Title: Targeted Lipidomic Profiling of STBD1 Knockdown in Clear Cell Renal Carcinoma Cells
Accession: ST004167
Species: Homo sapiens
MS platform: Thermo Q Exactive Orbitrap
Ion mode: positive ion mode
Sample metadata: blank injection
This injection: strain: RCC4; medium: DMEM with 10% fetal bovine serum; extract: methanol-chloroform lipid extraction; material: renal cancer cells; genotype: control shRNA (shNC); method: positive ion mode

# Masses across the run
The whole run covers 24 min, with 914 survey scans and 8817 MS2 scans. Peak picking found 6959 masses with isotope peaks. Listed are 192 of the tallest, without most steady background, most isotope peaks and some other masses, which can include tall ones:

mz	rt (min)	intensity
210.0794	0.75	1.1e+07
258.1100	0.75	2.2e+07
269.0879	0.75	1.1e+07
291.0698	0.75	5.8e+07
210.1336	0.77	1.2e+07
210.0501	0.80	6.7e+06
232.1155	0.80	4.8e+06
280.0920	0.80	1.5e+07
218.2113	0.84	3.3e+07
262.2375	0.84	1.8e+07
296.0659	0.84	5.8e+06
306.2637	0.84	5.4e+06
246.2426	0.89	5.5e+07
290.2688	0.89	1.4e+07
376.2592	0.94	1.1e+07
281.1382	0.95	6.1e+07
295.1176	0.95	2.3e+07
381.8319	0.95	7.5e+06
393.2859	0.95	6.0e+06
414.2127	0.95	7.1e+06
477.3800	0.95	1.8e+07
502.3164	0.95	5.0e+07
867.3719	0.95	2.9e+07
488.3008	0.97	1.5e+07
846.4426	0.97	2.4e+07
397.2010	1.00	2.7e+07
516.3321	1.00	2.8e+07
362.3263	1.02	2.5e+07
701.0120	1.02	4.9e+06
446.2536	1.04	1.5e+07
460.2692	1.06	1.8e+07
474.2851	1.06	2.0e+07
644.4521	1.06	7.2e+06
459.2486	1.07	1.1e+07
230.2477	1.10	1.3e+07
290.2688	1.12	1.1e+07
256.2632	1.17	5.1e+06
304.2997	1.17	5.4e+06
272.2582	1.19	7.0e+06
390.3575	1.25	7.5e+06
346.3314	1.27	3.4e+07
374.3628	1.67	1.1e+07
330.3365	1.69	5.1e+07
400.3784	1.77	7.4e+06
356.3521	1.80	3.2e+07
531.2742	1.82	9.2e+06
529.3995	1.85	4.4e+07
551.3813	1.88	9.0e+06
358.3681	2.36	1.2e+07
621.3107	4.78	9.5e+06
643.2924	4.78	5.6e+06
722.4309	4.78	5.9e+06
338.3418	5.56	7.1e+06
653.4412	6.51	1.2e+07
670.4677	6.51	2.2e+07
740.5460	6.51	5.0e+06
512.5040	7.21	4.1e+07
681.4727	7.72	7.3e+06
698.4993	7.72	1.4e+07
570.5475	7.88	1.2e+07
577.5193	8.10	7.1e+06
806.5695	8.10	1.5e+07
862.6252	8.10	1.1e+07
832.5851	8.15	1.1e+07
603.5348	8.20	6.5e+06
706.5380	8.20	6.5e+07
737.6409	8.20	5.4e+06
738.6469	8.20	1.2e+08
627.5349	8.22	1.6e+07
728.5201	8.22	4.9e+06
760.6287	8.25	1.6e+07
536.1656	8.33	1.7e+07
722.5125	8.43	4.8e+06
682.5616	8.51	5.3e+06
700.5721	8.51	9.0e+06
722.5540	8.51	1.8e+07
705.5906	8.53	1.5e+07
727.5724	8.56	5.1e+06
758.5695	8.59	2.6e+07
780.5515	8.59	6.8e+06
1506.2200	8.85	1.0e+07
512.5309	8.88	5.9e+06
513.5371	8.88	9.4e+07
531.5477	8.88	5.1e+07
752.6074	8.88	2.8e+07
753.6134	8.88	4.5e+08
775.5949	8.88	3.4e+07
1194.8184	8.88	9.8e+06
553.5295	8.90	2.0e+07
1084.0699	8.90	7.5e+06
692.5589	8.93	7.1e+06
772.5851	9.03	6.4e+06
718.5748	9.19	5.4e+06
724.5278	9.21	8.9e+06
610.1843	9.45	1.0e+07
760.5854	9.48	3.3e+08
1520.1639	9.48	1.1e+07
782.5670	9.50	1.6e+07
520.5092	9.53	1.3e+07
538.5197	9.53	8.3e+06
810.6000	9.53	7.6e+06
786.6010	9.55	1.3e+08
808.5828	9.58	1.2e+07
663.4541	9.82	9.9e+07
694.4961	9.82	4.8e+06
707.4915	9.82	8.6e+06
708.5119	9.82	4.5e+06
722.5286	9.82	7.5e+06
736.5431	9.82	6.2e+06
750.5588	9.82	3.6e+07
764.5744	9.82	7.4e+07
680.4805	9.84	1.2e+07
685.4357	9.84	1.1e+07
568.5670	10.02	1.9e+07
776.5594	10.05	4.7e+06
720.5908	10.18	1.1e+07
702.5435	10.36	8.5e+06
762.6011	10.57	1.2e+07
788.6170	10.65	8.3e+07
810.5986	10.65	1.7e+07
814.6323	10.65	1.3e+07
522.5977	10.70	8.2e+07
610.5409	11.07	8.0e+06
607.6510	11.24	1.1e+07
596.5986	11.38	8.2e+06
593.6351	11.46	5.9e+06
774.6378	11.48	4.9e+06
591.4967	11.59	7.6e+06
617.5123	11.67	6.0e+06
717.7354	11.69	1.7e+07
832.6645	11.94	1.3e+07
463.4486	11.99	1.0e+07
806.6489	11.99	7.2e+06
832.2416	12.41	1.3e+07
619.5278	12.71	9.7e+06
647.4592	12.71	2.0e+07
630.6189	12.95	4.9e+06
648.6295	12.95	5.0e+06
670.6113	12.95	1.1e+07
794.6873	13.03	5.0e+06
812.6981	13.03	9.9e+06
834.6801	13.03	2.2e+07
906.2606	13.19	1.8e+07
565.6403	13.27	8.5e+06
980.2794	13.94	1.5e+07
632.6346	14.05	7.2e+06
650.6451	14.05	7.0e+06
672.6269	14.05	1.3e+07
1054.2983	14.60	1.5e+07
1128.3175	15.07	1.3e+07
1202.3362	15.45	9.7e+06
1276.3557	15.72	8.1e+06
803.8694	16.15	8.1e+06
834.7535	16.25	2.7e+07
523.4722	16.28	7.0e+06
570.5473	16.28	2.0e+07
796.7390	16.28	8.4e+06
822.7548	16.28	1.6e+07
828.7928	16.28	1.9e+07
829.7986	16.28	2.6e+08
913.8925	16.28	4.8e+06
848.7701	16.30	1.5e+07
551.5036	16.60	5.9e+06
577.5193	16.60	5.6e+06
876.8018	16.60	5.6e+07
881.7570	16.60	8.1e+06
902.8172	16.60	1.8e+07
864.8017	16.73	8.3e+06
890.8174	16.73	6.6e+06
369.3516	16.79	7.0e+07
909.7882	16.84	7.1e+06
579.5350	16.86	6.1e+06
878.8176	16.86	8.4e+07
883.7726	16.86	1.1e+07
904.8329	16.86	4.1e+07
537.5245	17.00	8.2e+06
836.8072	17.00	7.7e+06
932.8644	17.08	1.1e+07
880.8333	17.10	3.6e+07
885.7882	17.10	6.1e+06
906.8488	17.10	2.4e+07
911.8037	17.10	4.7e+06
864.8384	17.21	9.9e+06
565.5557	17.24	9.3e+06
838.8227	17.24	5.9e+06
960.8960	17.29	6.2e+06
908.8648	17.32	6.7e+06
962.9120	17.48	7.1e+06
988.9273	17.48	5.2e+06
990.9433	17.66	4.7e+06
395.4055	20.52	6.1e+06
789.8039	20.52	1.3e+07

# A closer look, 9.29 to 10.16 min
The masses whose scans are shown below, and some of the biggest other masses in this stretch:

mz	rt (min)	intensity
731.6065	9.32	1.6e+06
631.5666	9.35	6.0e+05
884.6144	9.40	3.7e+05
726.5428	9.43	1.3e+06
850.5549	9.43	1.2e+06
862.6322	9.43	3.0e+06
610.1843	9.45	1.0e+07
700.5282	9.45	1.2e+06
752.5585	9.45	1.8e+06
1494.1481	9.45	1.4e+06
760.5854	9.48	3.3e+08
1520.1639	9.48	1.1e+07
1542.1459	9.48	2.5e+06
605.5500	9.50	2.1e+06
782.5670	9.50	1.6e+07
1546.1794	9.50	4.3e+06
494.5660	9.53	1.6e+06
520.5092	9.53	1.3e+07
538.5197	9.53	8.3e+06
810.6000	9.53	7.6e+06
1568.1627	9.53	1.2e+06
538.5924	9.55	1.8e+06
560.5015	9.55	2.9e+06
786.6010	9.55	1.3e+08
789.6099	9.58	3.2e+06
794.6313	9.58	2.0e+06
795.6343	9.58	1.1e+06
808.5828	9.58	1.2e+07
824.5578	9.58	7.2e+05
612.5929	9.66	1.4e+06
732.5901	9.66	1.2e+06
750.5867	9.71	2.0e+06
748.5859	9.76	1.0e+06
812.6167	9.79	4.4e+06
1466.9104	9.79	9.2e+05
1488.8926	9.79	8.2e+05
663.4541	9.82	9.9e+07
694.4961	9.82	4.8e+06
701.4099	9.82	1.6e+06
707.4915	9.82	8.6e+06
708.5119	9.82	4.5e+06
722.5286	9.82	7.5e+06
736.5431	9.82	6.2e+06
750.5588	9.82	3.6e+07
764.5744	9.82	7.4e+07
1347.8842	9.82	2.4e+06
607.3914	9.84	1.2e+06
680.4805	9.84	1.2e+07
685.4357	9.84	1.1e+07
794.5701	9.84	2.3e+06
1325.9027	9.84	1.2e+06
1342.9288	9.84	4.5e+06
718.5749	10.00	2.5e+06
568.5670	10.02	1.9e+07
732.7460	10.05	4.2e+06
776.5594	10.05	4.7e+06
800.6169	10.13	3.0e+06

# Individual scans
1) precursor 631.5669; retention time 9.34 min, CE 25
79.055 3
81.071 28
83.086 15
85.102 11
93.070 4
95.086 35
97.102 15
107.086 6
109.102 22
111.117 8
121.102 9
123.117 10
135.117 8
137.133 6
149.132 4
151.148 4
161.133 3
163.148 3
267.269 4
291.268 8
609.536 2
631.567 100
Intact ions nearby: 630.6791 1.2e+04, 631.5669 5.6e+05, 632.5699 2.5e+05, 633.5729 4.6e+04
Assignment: Ion C41H75O4+, likely [M+H-H2O]+ of C41H76O5; structure open. Confidence 0.93. Likely class: Glycerolipids.
Assigned peaks: 79.055 C6H7+; 81.071 C6H9+; 83.086 C6H11+; 85.102 C6H13+; 93.070 C7H9+; 95.086 C7H11+; 97.102 C7H13+; 107.086 C8H11+; 109.102 C8H13+; 111.117 C8H15+; 121.102 C9H13+; 123.117 C9H15+; 135.117 C10H15+; 137.133 C10H17+; 149.132 C11H17+; 151.148 C11H19+; 161.133 C12H17+; 267.269 C18H35O+; 631.567 C41H75O4+ (precursor)

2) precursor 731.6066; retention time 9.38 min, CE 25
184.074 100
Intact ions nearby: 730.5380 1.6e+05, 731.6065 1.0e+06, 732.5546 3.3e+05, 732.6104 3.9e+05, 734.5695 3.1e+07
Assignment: Ion formula C41H84N2O6P+; adduct and structure open. Confidence 1.00.
Assigned peaks: 184.074 C5H15NO4P+

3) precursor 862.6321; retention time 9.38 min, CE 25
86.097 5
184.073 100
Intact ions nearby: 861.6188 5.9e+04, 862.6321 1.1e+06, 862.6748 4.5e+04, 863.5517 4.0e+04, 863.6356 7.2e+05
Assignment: Ion C50H89NO8P+, likely [M+H]+ of C50H88NO8P; structure open. Confidence 0.93.
Assigned peaks: 86.097 C5H12N+; 184.073 C5H15NO4P+

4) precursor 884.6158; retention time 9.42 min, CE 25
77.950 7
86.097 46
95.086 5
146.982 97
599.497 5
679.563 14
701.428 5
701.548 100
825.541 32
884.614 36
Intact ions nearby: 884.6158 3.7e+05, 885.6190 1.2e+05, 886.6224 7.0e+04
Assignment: Appears at about the same time as scan 3, and the two masses fit one molecule, C50H88NO8P, as [M+H]+ there and [M+Na]+ here. So this ion is probably C50H88NNaO8P+.
Assigned peaks: 86.097 C5H12N+; 95.086 C7H11+; 146.982 C2H5NaO4P+; 884.614 C50H88NNaO8P+ (precursor)

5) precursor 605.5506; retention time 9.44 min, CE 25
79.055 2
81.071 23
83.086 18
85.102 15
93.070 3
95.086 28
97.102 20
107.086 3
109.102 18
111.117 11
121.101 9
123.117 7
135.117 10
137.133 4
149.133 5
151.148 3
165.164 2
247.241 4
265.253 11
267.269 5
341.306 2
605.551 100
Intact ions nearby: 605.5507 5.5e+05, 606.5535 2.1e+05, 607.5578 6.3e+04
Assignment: Ion formula C39H73O4+; adduct and structure open. Confidence 1.00.
Assigned peaks: 79.055 C6H7+; 81.071 C6H9+; 83.086 C6H11+; 85.102 C6H13+; 93.070 C7H9+; 95.086 C7H11+; 97.102 C7H13+; 107.086 C8H11+; 109.102 C8H13+; 111.117 C8H15+; 121.101 C9H13+; 123.117 C9H15+; 135.117 C10H15+; 137.133 C10H17+; 149.133 C11H17+; 151.148 C11H19+; 165.164 C12H21+; 267.269 C18H35O+; 341.306 C21H41O3+; 605.551 C39H73O4+ (precursor)

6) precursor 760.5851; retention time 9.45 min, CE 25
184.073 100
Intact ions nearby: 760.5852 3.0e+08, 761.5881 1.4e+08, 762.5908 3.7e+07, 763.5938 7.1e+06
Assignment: Ion C42H83NO8P+, likely [M+H]+ of C42H82NO8P; structure open. Confidence 0.94. Likely class: Glycerophospholipids.
Assigned peaks: 184.073 C5H15NO4P+

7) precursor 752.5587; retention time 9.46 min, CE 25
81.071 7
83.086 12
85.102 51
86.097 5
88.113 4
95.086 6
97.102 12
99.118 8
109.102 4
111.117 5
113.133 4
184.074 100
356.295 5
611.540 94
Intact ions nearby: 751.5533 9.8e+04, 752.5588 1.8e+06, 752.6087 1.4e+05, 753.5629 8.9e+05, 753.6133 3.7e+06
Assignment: Ion formula C43H79NO7P+; adduct and structure open. Confidence 0.99.
Assigned peaks: 81.071 C6H9+; 83.086 C6H11+; 85.102 C6H13+; 86.097 C5H12N+; 88.113 C5H14N+; 95.086 C7H11+; 97.102 C7H13+; 99.118 C7H15+; 109.102 C8H13+; 111.117 C8H15+; 113.133 C8H17+; 184.074 C5H15NO4P+; 356.295 C24H38NO+

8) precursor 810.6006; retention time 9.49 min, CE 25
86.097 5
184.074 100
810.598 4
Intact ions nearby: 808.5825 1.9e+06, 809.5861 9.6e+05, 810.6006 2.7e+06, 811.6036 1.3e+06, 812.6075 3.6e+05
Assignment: Ion C46H85NO8P+, likely [M+H]+ of C46H84NO8P; structure open. Confidence 0.92.
Assigned peaks: 86.097 C5H12N+; 184.074 C5H15NO4P+; 810.598 C46H85NO8P+ (precursor)

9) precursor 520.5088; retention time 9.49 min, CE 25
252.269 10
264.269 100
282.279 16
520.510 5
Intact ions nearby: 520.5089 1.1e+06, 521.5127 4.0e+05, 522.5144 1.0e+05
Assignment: ceramide; Cer 18:1;O2/16:0; C34H67NO3; [M+H-H2O]+. Double-bond positions are not determined.

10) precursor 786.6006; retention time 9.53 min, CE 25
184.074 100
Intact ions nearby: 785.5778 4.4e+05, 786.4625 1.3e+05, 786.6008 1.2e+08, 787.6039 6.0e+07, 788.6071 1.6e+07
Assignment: Ion formula C44H85NO8P+; adduct and structure open. Confidence 1.00.
Assigned peaks: 184.074 C5H15NO4P+

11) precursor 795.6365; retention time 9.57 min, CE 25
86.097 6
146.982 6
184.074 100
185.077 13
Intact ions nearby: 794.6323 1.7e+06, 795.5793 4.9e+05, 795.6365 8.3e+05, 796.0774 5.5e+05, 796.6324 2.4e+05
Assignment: Ion formula probably C44H89N2NaO6P+. The call may need more than this one scan. Confidence 0.65. The spectrum may be mixed.
Assigned peaks: 86.097 C5H12N+; 146.982 C2H5NaO4P+

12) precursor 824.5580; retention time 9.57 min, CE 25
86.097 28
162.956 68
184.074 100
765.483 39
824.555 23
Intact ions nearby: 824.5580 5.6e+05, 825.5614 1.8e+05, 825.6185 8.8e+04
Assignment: Comes out with scan 10, and together they fit one molecule, C44H84NO8P, as [M+H]+ there and [M+K]+ here. [M+K]+ of PC 36:2, C44H84NO8P. Another ion of the same compound would help confirm this. Confidence 0.90.
Assigned peaks: 86.097 C5H12N+; 162.956 C2H5KO4P+; 824.555 C44H84KNO8P+ (precursor)

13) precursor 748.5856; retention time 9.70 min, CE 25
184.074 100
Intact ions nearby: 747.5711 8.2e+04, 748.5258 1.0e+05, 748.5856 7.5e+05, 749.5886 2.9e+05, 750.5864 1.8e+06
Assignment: Lipid: PC 33:0 (C41H82NO8P, [M+H]+).
Assigned peaks: 184.074 C5H15NO4P+

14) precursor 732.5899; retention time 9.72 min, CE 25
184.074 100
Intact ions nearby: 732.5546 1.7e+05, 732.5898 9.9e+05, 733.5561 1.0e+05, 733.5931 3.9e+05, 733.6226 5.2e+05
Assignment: Ion C41H83NO7P+, likely [M+H]+ of C41H82NO7P; structure open. Confidence 0.99. Likely class: Glycerophospholipids.
Assigned peaks: 184.074 C5H15NO4P+

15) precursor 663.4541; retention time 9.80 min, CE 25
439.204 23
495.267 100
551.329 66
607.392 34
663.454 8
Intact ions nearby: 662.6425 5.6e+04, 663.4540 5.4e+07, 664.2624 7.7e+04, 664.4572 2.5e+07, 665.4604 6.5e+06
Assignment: Ion formula C42H64O4P+; adduct and structure open.

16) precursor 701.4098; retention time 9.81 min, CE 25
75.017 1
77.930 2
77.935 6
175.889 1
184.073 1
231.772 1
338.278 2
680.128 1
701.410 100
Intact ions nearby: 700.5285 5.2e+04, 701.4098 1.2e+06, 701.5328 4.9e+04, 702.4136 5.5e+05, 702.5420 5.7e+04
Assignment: Appears at about the same time as scan 15, and together they fit one molecule, C42H63O4P, as [M+H]+ there and [M+K]+ here. So this ion is probably C42H63KO4P+.

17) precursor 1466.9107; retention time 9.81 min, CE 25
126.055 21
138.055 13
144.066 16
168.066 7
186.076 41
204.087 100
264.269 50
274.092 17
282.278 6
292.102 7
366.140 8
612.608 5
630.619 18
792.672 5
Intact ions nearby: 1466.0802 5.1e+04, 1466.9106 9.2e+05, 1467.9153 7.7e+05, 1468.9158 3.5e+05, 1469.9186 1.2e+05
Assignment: [M+H]+ of C73H131N3O26; a weak lead is GM2 d18:1/24:1, CCCCCCCCC=CCCCCCCCCCCCCCC(=O)NC(COC1OC(CO)C(OC2OC(CO)C(OC3OC(CO)C(O)C(O)C3NC(C)=O)C(OC3(C(=O)O)CC(O)C(NC(C)=O)C(C(O)C(O)CO)O3)C2O)C(O)C1O)C(O)C=CCCCCCCCCCCCCC or something close to it. Confidence 0.52.
Assigned peaks: 126.055 C6H8NO2+; 138.055 C7H8NO2+; 144.066 C6H10NO3+; 168.066 C8H10NO3+; 186.076 C8H12NO4+; 204.087 C8H14NO5+
Structure candidates for C73H131N3O26 [M+H]+, most likely first: GM2 d18:1/24:1, CCCCCCCCC=CCCCCCCCCCCCCCC(=O)NC(COC1OC(CO)C(OC2OC(CO)C(OC3OC(CO)C(O)C(O)C3NC(C)=O)C(OC3(C(=O)O)CC(O)C(NC(C)=O)C(C(O)C(O)CO)O3)C2O)C(O)C1O)C(O)C=CCCCCCCCCCCCCC: 0.28; something else: 0.72

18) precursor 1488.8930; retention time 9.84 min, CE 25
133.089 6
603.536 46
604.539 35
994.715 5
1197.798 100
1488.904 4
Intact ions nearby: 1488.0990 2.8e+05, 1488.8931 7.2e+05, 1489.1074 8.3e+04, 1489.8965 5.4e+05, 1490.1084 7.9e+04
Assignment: Elutes with scan 17, and together they fit one molecule, C73H131N3O26, as [M+H]+ there and [M+Na]+ here. Without that clue: [M+Na]+ of C73H131N3O26; a weak lead is CCCCCCCCC=CCCCCCCCCCCCCCC(=O)NC(COC1OC(CO)C(OC2OC(CO)C(OC3OC(COC4(C(=O)O)CC(O)C(NC(C)=O)C(C(O)C(O)CO)O4)C(O)C(O)C3NC(C)=O)C(O)C2O)C(O)C1O)C(O)C=CCCCCCCCCCCCCC or something close to it. Another ion of the same compound would help confirm this. Confidence 0.52.
Assigned peaks: 994.715 C49H101N3NaO15+; 1197.798 C58H117O24+; 1488.904 C73H131N3NaO26+ (precursor)

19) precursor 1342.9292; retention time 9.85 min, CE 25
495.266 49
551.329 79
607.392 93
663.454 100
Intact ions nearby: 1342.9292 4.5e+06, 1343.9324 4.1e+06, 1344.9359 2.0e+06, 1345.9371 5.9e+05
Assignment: Comes out with scan 15, and together they fit one molecule, C42H63O4P, as [M+H]+ there and [2M+NH4]+ here. So this ion is probably C84H130NO8P2+.

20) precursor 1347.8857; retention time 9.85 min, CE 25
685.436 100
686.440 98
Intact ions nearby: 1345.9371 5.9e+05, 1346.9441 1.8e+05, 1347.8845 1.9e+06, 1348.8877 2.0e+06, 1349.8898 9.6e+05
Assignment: Elutes with scan 15, and the two masses fit one molecule, C42H63O4P, as [M+H]+ there and [2M+Na]+ here. The ion is then C84H126NaO8P2+.

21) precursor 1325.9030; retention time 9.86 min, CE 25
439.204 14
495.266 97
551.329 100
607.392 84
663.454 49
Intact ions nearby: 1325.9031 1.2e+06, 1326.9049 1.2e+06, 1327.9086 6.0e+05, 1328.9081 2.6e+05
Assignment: Comes out with scan 15, and together they fit one molecule, C42H63O4P, as [M+H]+ there and [2M+H]+ here. That would make the ion C84H127O8P2+.

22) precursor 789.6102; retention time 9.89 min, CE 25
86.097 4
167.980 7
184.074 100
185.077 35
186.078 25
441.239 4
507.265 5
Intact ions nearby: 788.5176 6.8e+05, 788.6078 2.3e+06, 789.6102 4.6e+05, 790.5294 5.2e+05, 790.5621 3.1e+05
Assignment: A weak lead: PC 33:0, C41H82NO8P, [M+CH3CN+H]+. Another ion of the same compound would help confirm this. Confidence 0.54.
Assigned peaks: 86.097 C5H12N+; 184.074 C5H15NO4P+; 441.239 C18H38N2O8P+

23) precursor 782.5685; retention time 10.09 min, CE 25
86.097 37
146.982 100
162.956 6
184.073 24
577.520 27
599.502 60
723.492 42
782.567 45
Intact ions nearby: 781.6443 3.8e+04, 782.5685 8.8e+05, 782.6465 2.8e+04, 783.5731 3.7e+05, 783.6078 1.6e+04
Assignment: This mass peaks at the same time as that of scan 6, and the two masses fit one molecule, C42H82NO8P, as [M+H]+ there and [M+Na]+ here. [M+Na]+ of PC 34:1, C42H82NO8P. Confidence 0.95.
Assigned peaks: 86.097 C5H12N+; 146.982 C2H5NaO4P+; 577.520 C35H70NaO4+; 782.567 C42H82NNaO8P+ (precursor)

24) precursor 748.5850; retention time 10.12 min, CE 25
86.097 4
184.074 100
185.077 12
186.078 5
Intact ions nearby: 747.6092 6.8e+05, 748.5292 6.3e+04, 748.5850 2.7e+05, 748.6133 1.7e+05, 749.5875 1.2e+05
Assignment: phosphatidylcholine; PC 33:0; C41H82NO8P; [M+H]+. Only the total of carbons and double bonds is known.
Assigned peaks: 86.097 C5H12N+; 184.074 C5H15NO4P+

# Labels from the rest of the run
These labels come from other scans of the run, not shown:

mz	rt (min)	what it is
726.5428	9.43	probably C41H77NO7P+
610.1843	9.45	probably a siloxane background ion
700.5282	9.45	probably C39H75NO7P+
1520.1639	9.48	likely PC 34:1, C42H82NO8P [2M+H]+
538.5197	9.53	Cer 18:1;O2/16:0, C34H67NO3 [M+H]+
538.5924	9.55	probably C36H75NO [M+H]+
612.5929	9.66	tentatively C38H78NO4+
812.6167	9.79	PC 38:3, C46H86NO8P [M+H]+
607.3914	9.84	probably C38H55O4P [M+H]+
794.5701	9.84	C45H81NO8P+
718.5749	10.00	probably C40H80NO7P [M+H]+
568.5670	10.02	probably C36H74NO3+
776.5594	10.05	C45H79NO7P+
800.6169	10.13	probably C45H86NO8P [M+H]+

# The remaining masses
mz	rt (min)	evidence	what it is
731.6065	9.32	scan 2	C41H84N2O6P+
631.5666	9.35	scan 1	probably C41H76O5 [M+H-H2O]+
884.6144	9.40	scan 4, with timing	probably [M+Na]+ of the molecule that gives 862.6322 (C50H88NO8P)
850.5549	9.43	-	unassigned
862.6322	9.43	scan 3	probably C50H88NO8P [M+H]+
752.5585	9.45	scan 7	C43H79NO7P+
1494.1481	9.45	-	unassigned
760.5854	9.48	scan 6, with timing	probably [M+H]+ of the molecule that gives 782.5670 (PC 34:1)
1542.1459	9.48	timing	probably [2M+Na]+ of the molecule that gives 782.5670 (PC 34:1)
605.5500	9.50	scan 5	C39H73O4+
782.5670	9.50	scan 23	PC 34:1, C42H82NO8P [M+Na]+
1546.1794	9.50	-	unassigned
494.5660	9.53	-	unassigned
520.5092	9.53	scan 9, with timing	probably [M+H-H2O]+ of the molecule that gives 538.5197 (Cer 18:1;O2/16:0)
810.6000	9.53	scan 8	probably C46H84NO8P [M+H]+
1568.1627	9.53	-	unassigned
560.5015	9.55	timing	probably [M+Na]+ of the molecule that gives 538.5197 (Cer 18:1;O2/16:0)
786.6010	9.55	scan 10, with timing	probably [M+H]+ of the molecule that gives 824.5578 (likely PC 36:2)
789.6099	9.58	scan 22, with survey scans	probably an isotope peak of 786.6010, and not the ion that its scan alone suggests
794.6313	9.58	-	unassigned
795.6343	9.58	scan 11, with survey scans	probably an isotope peak of 794.6313, and not the ion that its scan alone suggests
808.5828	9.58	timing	probably [M+Na]+ of the molecule that gives 824.5578 (likely PC 36:2)
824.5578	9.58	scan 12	likely PC 36:2, C44H84NO8P [M+K]+
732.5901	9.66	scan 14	probably C41H82NO7P [M+H]+
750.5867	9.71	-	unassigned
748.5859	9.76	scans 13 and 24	PC 33:0, C41H82NO8P [M+H]+
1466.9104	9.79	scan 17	tentatively GM2 d18:1/24:1 or an isomer, C73H131N3O26 [M+H]+
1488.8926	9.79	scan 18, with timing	tentatively CCCCCCCCC=CCCCCCCCCCCCCCC(=O)NC(COC1OC(CO)C(OC2OC(CO)C(OC3OC(COC4(C(=O)O)CC(O)C(NC(C)=O)C(C(O)C(O)CO)O4)C(O)C(O)C3NC(C)=O)C(O)C2O)C(O)C1O)C(O)C=CCCCCCCCCCCCCC or an isomer, C73H131N3O26 [M+Na]+, though it may just be [M+Na]+ of the molecule that gives 1466.9104 (tentatively GM2 d18:1/24:1 or an isomer)
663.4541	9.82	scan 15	probably C42H64O4P+, which with 685.4357, 680.4805, 701.4099, 1325.9027, 1347.8842 and 1342.9288 fits [M+H]+ of C42H63O4P
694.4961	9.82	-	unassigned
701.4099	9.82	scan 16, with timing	probably [M+K]+ of the molecule that gives 663.4541 (C42H63O4P)
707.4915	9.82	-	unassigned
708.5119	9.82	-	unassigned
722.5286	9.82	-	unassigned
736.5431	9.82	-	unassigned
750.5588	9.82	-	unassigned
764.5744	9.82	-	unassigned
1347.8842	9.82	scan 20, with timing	probably [2M+Na]+ of the molecule that gives 663.4541 (C42H63O4P)
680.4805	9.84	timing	probably [M+NH4]+ of the molecule that gives 663.4541 (C42H63O4P)
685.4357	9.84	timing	probably [M+Na]+ of the molecule that gives 663.4541 (C42H63O4P)
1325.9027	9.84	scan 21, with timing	probably [2M+H]+ of the molecule that gives 663.4541 (C42H63O4P)
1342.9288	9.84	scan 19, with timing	probably [2M+NH4]+ of the molecule that gives 663.4541 (C42H63O4P)
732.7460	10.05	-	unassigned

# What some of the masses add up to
- At 9.43 min, 2 masses probably come from one molecule, C50H88NO8P: 862.6322 [M+H]+ and 884.6144 [M+Na]+.
- At 9.50 min, 3 masses probably come from one molecule, PC 34:1 (C42H82NO8P): 782.5670 [M+Na]+, 760.5854 [M+H]+ and 1542.1459 [2M+Na]+.
- At 9.53 min, 3 masses probably come from one molecule, Cer 18:1;O2/16:0 (C34H67NO3): 538.5197 [M+H]+, 560.5015 [M+Na]+ and 520.5092 [M+H-H2O]+.
- At 9.58 min, 3 masses probably come from one molecule, likely PC 36:2 (C44H84NO8P): 824.5578 [M+K]+, 786.6010 [M+H]+ and 808.5828 [M+Na]+.
- At 9.82 min, 7 masses probably come from one molecule, C42H63O4P: 663.4541 [M+H]+, 685.4357 [M+Na]+, 680.4805 [M+NH4]+, 701.4099 [M+K]+, 1325.9027 [2M+H]+, 1347.8842 [2M+Na]+ and 1342.9288 [2M+NH4]+.